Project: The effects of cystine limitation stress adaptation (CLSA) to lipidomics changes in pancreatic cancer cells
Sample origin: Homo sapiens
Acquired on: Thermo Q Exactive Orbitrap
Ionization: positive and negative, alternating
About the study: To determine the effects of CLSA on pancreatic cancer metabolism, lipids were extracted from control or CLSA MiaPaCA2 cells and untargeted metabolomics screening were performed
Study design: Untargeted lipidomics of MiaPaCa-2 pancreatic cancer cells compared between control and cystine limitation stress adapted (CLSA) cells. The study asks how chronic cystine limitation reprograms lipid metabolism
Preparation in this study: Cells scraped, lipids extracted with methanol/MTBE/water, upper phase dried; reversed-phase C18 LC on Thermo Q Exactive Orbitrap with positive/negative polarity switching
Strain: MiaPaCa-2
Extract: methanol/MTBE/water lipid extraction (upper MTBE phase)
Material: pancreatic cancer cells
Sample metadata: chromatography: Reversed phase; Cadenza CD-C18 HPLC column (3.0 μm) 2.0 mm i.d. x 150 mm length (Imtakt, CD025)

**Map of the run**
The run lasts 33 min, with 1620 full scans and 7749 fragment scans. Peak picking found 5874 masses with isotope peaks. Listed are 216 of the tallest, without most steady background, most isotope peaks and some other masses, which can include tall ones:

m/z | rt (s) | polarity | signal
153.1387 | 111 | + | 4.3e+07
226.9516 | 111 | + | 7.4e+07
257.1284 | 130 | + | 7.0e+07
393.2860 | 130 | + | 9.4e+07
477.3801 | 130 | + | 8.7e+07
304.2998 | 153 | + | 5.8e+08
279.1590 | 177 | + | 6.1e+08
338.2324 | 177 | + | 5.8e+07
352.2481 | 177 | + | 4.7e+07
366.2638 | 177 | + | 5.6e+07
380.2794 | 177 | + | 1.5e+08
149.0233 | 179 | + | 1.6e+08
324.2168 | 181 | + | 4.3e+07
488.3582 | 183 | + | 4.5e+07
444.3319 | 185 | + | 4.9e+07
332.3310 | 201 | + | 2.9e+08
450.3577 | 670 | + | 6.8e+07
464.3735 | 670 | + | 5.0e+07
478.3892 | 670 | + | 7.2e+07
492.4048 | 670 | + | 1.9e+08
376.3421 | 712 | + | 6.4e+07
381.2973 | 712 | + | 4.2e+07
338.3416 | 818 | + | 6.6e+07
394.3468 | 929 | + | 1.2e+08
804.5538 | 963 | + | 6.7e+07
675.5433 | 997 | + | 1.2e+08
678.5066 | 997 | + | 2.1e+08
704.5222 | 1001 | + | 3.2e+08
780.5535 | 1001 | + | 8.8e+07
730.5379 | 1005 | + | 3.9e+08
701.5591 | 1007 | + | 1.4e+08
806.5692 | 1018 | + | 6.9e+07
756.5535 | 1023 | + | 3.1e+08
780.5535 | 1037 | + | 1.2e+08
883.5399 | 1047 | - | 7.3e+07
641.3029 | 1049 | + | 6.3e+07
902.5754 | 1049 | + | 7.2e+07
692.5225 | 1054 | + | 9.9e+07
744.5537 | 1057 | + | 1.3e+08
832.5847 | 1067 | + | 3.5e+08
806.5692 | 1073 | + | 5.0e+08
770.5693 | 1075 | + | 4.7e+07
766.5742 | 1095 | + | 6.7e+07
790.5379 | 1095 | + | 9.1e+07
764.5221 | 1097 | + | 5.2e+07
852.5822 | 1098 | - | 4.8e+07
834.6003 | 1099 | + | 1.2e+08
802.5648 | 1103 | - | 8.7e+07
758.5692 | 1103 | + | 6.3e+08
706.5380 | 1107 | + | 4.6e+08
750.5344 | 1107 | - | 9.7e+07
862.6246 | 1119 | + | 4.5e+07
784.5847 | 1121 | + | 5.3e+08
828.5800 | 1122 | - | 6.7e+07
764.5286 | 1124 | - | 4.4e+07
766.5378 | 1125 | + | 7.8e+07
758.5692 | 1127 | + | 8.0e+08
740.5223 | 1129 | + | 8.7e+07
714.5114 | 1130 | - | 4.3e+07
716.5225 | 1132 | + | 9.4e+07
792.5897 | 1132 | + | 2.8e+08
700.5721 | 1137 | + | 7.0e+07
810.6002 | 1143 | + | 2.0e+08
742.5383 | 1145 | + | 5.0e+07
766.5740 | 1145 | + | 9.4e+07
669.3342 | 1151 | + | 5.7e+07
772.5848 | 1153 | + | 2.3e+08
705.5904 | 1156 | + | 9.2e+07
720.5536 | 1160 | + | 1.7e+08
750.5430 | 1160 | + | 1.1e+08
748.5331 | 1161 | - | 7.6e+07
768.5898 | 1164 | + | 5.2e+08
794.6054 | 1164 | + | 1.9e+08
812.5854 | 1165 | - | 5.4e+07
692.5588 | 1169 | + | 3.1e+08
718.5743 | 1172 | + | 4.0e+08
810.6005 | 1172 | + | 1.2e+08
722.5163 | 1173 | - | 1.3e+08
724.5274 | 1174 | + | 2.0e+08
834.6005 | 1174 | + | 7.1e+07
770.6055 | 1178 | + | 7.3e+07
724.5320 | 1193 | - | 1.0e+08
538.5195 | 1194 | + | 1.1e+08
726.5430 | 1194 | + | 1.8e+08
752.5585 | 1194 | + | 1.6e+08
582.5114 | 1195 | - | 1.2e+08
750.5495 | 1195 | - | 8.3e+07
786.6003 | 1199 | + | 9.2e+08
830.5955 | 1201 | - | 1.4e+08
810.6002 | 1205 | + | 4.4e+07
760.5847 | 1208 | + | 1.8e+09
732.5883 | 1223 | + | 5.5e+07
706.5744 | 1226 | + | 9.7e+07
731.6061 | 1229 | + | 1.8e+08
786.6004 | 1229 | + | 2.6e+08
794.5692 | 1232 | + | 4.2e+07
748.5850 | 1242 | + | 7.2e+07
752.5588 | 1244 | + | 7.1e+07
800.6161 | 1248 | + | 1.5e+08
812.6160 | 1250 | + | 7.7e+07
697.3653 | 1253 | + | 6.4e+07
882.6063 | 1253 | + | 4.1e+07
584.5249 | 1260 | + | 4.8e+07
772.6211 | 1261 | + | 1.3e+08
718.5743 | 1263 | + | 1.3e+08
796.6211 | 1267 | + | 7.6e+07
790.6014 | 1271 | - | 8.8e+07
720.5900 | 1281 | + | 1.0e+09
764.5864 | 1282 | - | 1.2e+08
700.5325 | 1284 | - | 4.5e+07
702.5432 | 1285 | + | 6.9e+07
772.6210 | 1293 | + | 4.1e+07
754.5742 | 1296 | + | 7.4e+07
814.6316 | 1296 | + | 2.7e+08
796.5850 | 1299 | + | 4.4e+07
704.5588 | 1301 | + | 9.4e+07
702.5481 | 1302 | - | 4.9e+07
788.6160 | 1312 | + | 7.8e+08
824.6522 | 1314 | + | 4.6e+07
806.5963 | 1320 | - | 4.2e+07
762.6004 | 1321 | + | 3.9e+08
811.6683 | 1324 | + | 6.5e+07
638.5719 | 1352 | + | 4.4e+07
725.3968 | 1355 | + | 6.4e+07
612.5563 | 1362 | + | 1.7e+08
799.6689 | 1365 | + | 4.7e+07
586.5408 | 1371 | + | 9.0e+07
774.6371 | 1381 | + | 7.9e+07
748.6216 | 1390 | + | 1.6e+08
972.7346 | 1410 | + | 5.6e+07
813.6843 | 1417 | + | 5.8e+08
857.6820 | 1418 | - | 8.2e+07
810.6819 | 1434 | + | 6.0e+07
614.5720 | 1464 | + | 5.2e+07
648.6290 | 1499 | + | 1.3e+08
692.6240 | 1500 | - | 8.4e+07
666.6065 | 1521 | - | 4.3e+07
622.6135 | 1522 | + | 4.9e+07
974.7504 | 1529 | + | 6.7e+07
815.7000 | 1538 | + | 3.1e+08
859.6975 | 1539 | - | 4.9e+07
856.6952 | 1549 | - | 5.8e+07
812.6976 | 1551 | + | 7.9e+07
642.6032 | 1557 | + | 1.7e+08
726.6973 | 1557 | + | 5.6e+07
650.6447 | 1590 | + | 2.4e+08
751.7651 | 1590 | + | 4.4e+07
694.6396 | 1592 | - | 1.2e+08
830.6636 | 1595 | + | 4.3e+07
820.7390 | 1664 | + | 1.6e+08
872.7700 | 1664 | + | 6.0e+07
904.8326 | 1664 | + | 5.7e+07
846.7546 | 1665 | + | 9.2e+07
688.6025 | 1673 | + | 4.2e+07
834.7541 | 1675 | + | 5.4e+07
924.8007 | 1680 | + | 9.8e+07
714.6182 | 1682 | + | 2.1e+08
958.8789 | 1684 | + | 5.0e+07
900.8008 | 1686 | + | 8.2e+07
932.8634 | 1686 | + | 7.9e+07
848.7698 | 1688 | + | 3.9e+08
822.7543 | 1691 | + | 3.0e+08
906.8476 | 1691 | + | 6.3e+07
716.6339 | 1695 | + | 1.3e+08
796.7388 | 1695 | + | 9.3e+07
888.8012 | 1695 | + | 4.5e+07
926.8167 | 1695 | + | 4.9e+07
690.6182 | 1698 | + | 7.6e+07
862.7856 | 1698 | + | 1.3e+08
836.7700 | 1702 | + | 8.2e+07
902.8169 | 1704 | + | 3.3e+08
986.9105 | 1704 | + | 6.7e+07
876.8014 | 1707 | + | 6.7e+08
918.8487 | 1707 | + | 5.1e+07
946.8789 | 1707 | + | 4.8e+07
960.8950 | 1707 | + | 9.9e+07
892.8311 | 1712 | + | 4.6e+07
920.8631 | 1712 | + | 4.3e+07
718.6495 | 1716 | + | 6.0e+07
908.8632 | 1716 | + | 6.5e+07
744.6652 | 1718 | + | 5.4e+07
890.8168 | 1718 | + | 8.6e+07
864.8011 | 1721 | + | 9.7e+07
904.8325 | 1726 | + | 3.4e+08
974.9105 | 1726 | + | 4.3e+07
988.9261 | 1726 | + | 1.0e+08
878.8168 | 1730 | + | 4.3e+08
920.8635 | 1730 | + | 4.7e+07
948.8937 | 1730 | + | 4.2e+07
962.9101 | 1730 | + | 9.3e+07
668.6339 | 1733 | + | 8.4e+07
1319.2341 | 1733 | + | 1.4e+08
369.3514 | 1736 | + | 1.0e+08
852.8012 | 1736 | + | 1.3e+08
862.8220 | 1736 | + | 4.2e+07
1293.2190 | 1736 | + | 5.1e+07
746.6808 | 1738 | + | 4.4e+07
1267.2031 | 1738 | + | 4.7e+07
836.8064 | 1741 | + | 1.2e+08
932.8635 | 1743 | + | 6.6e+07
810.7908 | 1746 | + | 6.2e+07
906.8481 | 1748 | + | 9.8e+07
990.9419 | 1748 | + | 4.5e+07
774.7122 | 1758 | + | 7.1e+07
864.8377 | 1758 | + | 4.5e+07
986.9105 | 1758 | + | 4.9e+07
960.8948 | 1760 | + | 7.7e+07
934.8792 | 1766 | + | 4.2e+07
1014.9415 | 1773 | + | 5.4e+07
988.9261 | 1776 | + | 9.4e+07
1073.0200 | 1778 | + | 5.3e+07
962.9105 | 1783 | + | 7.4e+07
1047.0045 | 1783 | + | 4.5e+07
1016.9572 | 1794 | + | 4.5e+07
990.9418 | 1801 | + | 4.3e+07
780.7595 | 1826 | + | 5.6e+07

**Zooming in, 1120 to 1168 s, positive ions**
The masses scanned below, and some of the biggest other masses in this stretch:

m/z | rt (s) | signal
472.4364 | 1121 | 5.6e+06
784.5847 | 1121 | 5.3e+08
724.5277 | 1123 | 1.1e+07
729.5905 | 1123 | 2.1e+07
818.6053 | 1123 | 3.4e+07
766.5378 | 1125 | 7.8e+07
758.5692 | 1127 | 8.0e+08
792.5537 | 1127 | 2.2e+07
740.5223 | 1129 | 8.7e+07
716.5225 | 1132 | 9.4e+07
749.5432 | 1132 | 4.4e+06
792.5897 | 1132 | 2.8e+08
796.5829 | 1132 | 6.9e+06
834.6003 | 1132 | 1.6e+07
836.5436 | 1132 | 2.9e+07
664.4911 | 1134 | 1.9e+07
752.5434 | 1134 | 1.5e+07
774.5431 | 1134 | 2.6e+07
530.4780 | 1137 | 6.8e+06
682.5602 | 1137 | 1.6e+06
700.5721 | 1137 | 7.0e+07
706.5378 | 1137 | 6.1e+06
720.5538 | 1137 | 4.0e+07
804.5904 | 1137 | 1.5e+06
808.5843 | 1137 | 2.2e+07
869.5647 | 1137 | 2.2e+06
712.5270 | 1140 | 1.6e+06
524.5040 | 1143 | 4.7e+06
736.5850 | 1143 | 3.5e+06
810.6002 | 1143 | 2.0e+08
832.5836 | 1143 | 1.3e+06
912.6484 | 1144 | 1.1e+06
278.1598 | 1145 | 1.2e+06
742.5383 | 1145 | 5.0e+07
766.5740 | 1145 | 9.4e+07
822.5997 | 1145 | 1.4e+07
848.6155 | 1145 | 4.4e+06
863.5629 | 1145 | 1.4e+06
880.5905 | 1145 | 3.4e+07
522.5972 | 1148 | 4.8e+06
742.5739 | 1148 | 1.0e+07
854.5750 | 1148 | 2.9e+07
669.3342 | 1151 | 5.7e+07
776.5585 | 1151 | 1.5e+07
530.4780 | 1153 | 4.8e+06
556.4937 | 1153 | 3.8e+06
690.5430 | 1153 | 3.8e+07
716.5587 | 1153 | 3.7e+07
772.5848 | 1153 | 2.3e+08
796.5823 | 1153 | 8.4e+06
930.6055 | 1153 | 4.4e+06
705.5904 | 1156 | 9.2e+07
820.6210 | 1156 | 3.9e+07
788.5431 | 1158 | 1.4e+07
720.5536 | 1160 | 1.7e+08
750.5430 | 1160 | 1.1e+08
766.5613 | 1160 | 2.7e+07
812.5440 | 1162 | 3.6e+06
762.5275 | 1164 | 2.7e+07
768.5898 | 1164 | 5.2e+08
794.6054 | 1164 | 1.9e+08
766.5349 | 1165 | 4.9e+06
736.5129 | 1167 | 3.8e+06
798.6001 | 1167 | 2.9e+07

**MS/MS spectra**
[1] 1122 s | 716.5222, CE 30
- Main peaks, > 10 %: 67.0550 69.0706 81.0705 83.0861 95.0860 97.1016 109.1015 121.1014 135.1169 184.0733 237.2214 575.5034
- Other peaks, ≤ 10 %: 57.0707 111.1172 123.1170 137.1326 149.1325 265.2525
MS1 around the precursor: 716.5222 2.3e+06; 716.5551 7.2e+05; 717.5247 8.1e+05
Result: Ion formula C39H75NO8P+; adduct and structure open. Confidence 1.00.

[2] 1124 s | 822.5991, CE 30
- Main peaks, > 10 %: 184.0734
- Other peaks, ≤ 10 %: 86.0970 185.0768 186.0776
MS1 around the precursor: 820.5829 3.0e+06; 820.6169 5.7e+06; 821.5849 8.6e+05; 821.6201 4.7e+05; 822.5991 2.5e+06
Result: Fragments: 184.0734 C5H15NO4P+, 86.0970 C5H12N+. Ion formula C47H85NO8P+; adduct and structure open. Confidence 0.99.

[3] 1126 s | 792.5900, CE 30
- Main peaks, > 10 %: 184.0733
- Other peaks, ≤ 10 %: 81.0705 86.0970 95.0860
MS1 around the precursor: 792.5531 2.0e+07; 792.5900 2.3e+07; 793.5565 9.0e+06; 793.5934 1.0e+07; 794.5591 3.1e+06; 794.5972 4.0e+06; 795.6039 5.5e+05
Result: [M+H]+ of PC O-38:6, C46H82NO7P (rule-based lipid annotation).

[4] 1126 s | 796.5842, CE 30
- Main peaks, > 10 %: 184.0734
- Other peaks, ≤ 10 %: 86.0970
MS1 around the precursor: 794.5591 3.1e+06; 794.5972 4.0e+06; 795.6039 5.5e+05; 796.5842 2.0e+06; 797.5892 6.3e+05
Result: Ion formula C45H83NO8P+; adduct and structure open. Confidence 1.00. Likely class: Glycerophospholipids.

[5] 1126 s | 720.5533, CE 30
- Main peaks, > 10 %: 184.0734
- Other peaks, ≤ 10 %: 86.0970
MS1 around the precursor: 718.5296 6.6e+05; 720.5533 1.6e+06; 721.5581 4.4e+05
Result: Fragment formulas: 184.0734 C5H15NO4P+, 86.0970 C5H12N+. Fragments are those of a phosphatidylcholine. Mass fits PC 31:0, C39H78NO8P, as [M+H]+.

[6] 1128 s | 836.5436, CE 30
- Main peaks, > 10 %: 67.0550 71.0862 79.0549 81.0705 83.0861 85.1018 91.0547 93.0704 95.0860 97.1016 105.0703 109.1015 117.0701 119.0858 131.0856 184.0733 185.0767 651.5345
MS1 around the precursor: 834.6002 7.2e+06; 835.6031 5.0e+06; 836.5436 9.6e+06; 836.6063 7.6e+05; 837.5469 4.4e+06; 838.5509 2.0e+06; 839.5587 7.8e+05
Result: phosphatidylserine; PS 40:6; C46H78NO10P; [M+H]+.

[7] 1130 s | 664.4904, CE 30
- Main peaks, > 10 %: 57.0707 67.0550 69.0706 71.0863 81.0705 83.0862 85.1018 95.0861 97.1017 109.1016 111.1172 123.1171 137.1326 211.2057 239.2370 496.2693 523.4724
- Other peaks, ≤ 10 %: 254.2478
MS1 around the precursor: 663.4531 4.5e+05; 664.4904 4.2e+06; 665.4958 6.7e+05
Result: Fragment formulas: 523.4724 C33H63O4+, 71.0863 C5H11+, 57.0707 C4H9+. Level 3: PE 30:0 | C35H70NO8P | [M+H]+. Only the total of carbons and double bonds is known.

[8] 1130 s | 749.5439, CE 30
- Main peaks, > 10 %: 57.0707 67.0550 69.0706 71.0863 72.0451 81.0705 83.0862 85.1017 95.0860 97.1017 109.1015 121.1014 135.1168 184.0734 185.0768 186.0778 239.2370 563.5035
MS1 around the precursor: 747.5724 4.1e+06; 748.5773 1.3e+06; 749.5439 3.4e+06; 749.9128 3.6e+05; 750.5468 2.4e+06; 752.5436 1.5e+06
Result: Low-mass fragments fit 95.0860 C7H11+, 83.0862 C6H11+, 81.0705 C6H9+, 72.0451 C3H6NO+, 71.0863 C5H11+. Tentative formulas, best first: C39H78N2O9P+, score 0.26.

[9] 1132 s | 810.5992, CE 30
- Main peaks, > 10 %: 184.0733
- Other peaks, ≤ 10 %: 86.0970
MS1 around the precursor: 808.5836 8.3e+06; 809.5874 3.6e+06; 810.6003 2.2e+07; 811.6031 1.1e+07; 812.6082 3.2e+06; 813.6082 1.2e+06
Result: [M+H]+ of PC 38:4, C46H84NO8P (rule-based lipid annotation). Only the total of carbons and double bonds is known.

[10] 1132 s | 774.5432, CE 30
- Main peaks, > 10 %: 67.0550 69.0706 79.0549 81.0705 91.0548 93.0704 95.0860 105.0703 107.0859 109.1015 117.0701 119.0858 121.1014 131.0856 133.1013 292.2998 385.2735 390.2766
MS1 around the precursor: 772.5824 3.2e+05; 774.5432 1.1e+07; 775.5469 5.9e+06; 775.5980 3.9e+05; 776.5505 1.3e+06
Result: Peaks explained: 385.2735 C25H37O3+, 95.0860 C7H11+, 93.0704 C7H9+, 91.0548 C7H7+, 81.0705 C6H9+, 67.0550 C5H7+. Ion formula probably C45H77NO7P+. Confidence 0.89.

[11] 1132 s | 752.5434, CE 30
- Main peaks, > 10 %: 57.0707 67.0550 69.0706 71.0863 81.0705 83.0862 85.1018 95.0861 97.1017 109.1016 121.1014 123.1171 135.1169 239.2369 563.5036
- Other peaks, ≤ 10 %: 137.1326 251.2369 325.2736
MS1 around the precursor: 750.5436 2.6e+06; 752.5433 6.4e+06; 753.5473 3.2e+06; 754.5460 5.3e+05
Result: Fragment formulas: 563.5036 C36H67O4+, 95.0861 C7H11+, 83.0862 C6H11+, 81.0705 C6H9+. PG 33:1, C39H75O10P, [M+NH4]+; phosphatidylglycerol (or its isomer BMP) by its class-specific fragments. Only the total of carbons and double bonds is known.

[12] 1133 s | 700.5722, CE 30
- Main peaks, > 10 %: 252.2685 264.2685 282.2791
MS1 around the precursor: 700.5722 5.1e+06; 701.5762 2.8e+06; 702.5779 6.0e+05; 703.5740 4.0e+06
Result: HexCer 18:1;O2/16:0, C40H77NO8, [M+H]+; hexosylceramide by its class-specific fragments. Double-bond positions are not determined.

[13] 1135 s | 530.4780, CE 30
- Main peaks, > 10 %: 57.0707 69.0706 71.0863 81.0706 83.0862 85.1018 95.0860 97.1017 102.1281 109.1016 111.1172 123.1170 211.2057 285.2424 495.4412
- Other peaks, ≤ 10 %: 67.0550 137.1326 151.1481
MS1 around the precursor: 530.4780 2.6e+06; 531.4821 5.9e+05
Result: Ion formula C31H64NO5+; adduct and structure open. Confidence 1.00.

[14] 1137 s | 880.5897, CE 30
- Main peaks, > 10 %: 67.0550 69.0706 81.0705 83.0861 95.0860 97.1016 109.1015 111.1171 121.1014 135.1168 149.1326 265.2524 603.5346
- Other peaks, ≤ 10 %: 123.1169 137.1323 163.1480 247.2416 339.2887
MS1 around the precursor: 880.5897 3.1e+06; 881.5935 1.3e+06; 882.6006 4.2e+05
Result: phosphatidylinositol; PI 36:2; C45H83O13P; [M+NH4]+.

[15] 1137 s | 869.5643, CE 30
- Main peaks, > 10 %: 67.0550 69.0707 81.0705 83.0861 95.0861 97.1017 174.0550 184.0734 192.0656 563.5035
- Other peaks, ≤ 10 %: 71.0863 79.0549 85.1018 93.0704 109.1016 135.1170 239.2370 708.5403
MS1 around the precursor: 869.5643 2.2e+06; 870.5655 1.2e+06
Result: Low-mass fragments fit 97.1017 C7H13+, 95.0861 C7H11+, 83.0861 C6H11+, 81.0705 C6H9+, 67.0550 C5H7+.

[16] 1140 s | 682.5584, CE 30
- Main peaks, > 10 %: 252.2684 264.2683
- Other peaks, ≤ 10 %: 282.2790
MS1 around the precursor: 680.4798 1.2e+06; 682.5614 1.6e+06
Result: Probably HexCer 34:1;O2, C40H77NO8, as [M+H-H2O]+. Confidence 0.81.

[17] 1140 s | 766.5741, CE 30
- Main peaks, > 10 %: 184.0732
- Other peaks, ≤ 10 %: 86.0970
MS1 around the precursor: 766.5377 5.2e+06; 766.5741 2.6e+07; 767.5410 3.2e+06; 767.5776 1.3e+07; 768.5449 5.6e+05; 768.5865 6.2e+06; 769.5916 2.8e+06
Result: Assigned product ions: 184.0732 C5H15NO4P+, 86.0970 C5H12N+. [M+H]+ of PC O-36:5, C44H80NO7P (rule-based lipid annotation).

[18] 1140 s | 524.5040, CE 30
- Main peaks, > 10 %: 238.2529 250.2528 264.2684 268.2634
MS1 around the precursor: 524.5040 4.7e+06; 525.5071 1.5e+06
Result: Fragment formulas: 268.2634 C17H34NO+, 264.2684 C18H34N+, 250.2528 C17H32N+, 238.2529 C16H32N+. Ion C33H66NO3+, likely [M+H]+ of C33H65NO3; structure open. Confidence 0.97. Likely class: Sphingolipids.

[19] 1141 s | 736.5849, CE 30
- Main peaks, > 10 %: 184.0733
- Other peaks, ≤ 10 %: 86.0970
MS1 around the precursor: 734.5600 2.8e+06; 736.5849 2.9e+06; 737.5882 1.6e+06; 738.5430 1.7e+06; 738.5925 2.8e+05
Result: Tentatively the lipid PC O-32:0;O (C40H82NO8P, [M+H]+). Confidence 0.80.

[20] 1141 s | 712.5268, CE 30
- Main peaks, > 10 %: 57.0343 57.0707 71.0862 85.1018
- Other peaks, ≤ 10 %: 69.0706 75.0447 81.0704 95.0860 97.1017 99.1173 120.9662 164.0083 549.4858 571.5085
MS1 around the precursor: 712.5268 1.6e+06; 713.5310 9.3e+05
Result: Low-mass fragments fit 99.1173 C7H15+, 95.0860 C7H11+, 85.1018 C6H13+, 75.0447 C3H7O2+, 71.0862 C5H11+.

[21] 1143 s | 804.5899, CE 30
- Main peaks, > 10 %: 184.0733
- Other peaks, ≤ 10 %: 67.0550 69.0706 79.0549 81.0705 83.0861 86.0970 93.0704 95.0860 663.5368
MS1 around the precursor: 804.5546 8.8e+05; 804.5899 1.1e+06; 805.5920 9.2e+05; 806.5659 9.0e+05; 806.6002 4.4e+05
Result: Fragment formulas: 184.0733 C5H15NO4P+, 95.0860 C7H11+, 86.0970 C5H12N+, 81.0705 C6H9+, 67.0550 C5H7+. Ion formula probably C47H83NO7P+. Confidence 0.58.

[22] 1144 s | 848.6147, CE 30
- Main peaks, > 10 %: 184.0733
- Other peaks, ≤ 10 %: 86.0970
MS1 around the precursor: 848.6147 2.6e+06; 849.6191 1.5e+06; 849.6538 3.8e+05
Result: Ion formula C49H87NO8P+; adduct and structure open. Confidence 0.99.

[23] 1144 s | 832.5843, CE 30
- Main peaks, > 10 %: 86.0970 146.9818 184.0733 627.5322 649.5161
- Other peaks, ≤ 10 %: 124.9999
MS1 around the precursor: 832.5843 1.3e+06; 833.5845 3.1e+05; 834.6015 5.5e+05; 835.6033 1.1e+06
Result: Elutes with scan 9, and the two masses fit one molecule, C46H84NO8P, as [M+H]+ there and [M+Na]+ here. The ion is then C46H84NNaO8P+.

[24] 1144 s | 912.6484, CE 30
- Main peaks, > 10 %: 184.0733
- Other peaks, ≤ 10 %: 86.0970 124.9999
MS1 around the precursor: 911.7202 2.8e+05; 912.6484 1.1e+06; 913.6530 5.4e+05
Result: Probably PC 46:9, C54H90NO8P, as [M+H]+. Confidence 0.86.

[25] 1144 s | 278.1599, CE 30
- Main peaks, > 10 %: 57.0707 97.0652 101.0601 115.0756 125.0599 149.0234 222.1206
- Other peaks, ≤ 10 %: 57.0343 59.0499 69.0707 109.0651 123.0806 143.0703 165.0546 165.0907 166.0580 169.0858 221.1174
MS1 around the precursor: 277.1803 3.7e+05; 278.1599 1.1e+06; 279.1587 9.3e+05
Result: Ion C12H24NO6+, likely [M+NH4]+ of C12H20O6; structure open. Confidence 0.80.

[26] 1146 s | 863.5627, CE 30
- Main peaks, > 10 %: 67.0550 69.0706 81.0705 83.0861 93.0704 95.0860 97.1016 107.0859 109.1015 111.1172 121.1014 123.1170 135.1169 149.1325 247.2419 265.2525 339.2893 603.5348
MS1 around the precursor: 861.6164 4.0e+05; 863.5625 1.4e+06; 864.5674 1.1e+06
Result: Appears at about the same time as scan 14, and the two masses fit one molecule, C45H83O13P, as [M+NH4]+ there and [M+H]+ here. So this ion is probably C45H84O13P+.

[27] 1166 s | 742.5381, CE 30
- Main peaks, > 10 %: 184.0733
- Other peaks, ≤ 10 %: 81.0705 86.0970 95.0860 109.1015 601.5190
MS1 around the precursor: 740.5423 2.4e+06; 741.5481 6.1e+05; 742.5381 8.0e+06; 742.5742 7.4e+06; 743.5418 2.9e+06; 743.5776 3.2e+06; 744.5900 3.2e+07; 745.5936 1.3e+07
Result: Fragments: 601.5190 C39H69O4+, 184.0733 C5H15NO4P+, 86.0970 C5H12N+. Ion formula C41H77NO8P+; adduct and structure open. Confidence 1.00.

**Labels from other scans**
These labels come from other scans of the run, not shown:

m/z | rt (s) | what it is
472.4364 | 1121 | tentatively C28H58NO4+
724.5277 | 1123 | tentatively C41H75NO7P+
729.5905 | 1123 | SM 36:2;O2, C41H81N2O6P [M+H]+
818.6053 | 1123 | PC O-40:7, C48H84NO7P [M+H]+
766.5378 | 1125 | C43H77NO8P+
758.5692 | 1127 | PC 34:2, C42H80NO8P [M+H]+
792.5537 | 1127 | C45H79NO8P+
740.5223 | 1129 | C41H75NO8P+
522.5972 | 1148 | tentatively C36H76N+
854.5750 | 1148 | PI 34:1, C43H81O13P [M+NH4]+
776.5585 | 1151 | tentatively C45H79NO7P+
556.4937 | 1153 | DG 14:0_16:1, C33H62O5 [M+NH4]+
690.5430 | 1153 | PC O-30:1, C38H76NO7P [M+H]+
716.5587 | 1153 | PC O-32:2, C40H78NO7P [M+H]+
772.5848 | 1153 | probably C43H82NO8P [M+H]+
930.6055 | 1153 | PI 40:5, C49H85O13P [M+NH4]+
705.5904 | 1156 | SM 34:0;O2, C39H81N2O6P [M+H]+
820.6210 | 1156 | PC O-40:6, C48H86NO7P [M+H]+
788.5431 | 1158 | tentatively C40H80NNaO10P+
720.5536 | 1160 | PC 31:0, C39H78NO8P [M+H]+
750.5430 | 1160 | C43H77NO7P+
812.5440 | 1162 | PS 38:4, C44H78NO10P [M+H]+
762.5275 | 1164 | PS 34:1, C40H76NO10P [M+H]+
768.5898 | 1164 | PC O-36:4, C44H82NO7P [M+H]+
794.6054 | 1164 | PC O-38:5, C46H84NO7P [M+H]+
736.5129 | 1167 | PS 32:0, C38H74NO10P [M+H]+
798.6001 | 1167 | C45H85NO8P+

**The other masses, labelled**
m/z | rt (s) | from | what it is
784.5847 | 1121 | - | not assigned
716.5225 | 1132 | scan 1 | C39H75NO8P+
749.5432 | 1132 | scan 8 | not assigned
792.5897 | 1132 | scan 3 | PC O-38:6, C46H82NO7P [M+H]+
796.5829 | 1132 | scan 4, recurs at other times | C45H83NO8P+ (perhaps background, or a peak's tail)
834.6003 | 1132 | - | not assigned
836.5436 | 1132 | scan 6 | PS 40:6, C46H78NO10P [M+H]+
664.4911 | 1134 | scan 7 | PE 30:0, C35H70NO8P [M+H]+
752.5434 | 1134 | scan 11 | PG 33:1 or its isomer BMP, C39H75O10P [M+NH4]+
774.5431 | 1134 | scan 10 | tentatively C45H77NO7P+
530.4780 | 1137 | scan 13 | C31H64NO5+
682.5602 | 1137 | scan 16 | likely HexCer 34:1;O2, C40H77NO8 [M+H-H2O]+
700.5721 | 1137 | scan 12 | HexCer 18:1;O2/16:0, C40H77NO8 [M+H]+
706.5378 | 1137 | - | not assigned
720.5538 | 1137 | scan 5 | PC 31:0, C39H78NO8P [M+H]+
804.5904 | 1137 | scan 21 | tentatively C47H83NO7P+
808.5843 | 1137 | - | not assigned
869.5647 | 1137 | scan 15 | not assigned
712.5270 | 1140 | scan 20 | not assigned
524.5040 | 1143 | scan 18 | probably C33H65NO3 [M+H]+
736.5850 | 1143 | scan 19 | tentatively PC O-32:0;O, C40H82NO8P [M+H]+
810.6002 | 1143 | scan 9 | PC 38:4, C46H84NO8P [M+H]+
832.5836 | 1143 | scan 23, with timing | probably [M+Na]+ of the molecule that gives 810.6002 (PC 38:4)
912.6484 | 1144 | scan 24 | likely PC 46:9, C54H90NO8P [M+H]+
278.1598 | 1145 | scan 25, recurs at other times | probably C12H20O6 [M+NH4]+ (perhaps background, or a peak's tail)
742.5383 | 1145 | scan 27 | C41H77NO8P+
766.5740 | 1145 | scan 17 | PC O-36:5, C44H80NO7P [M+H]+
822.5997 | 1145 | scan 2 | C47H85NO8P+
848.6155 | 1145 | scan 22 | C49H87NO8P+
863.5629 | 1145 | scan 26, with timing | probably [M+H]+ of the molecule that gives 880.5905 (PI 36:2)
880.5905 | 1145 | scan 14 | PI 36:2, C45H83O13P [M+NH4]+
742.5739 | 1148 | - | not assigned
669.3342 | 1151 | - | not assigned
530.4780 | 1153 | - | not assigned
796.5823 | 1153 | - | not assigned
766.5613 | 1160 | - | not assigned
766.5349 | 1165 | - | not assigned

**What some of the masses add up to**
- At 1143 s, 2 masses probably come from one molecule, PC 38:4 (C46H84NO8P): 810.6002 [M+H]+ and 832.5836 [M+Na]+.
- At 1145 s, 2 masses probably come from one molecule, PI 36:2 (C45H83O13P): 880.5905 [M+NH4]+ and 863.5629 [M+H]+.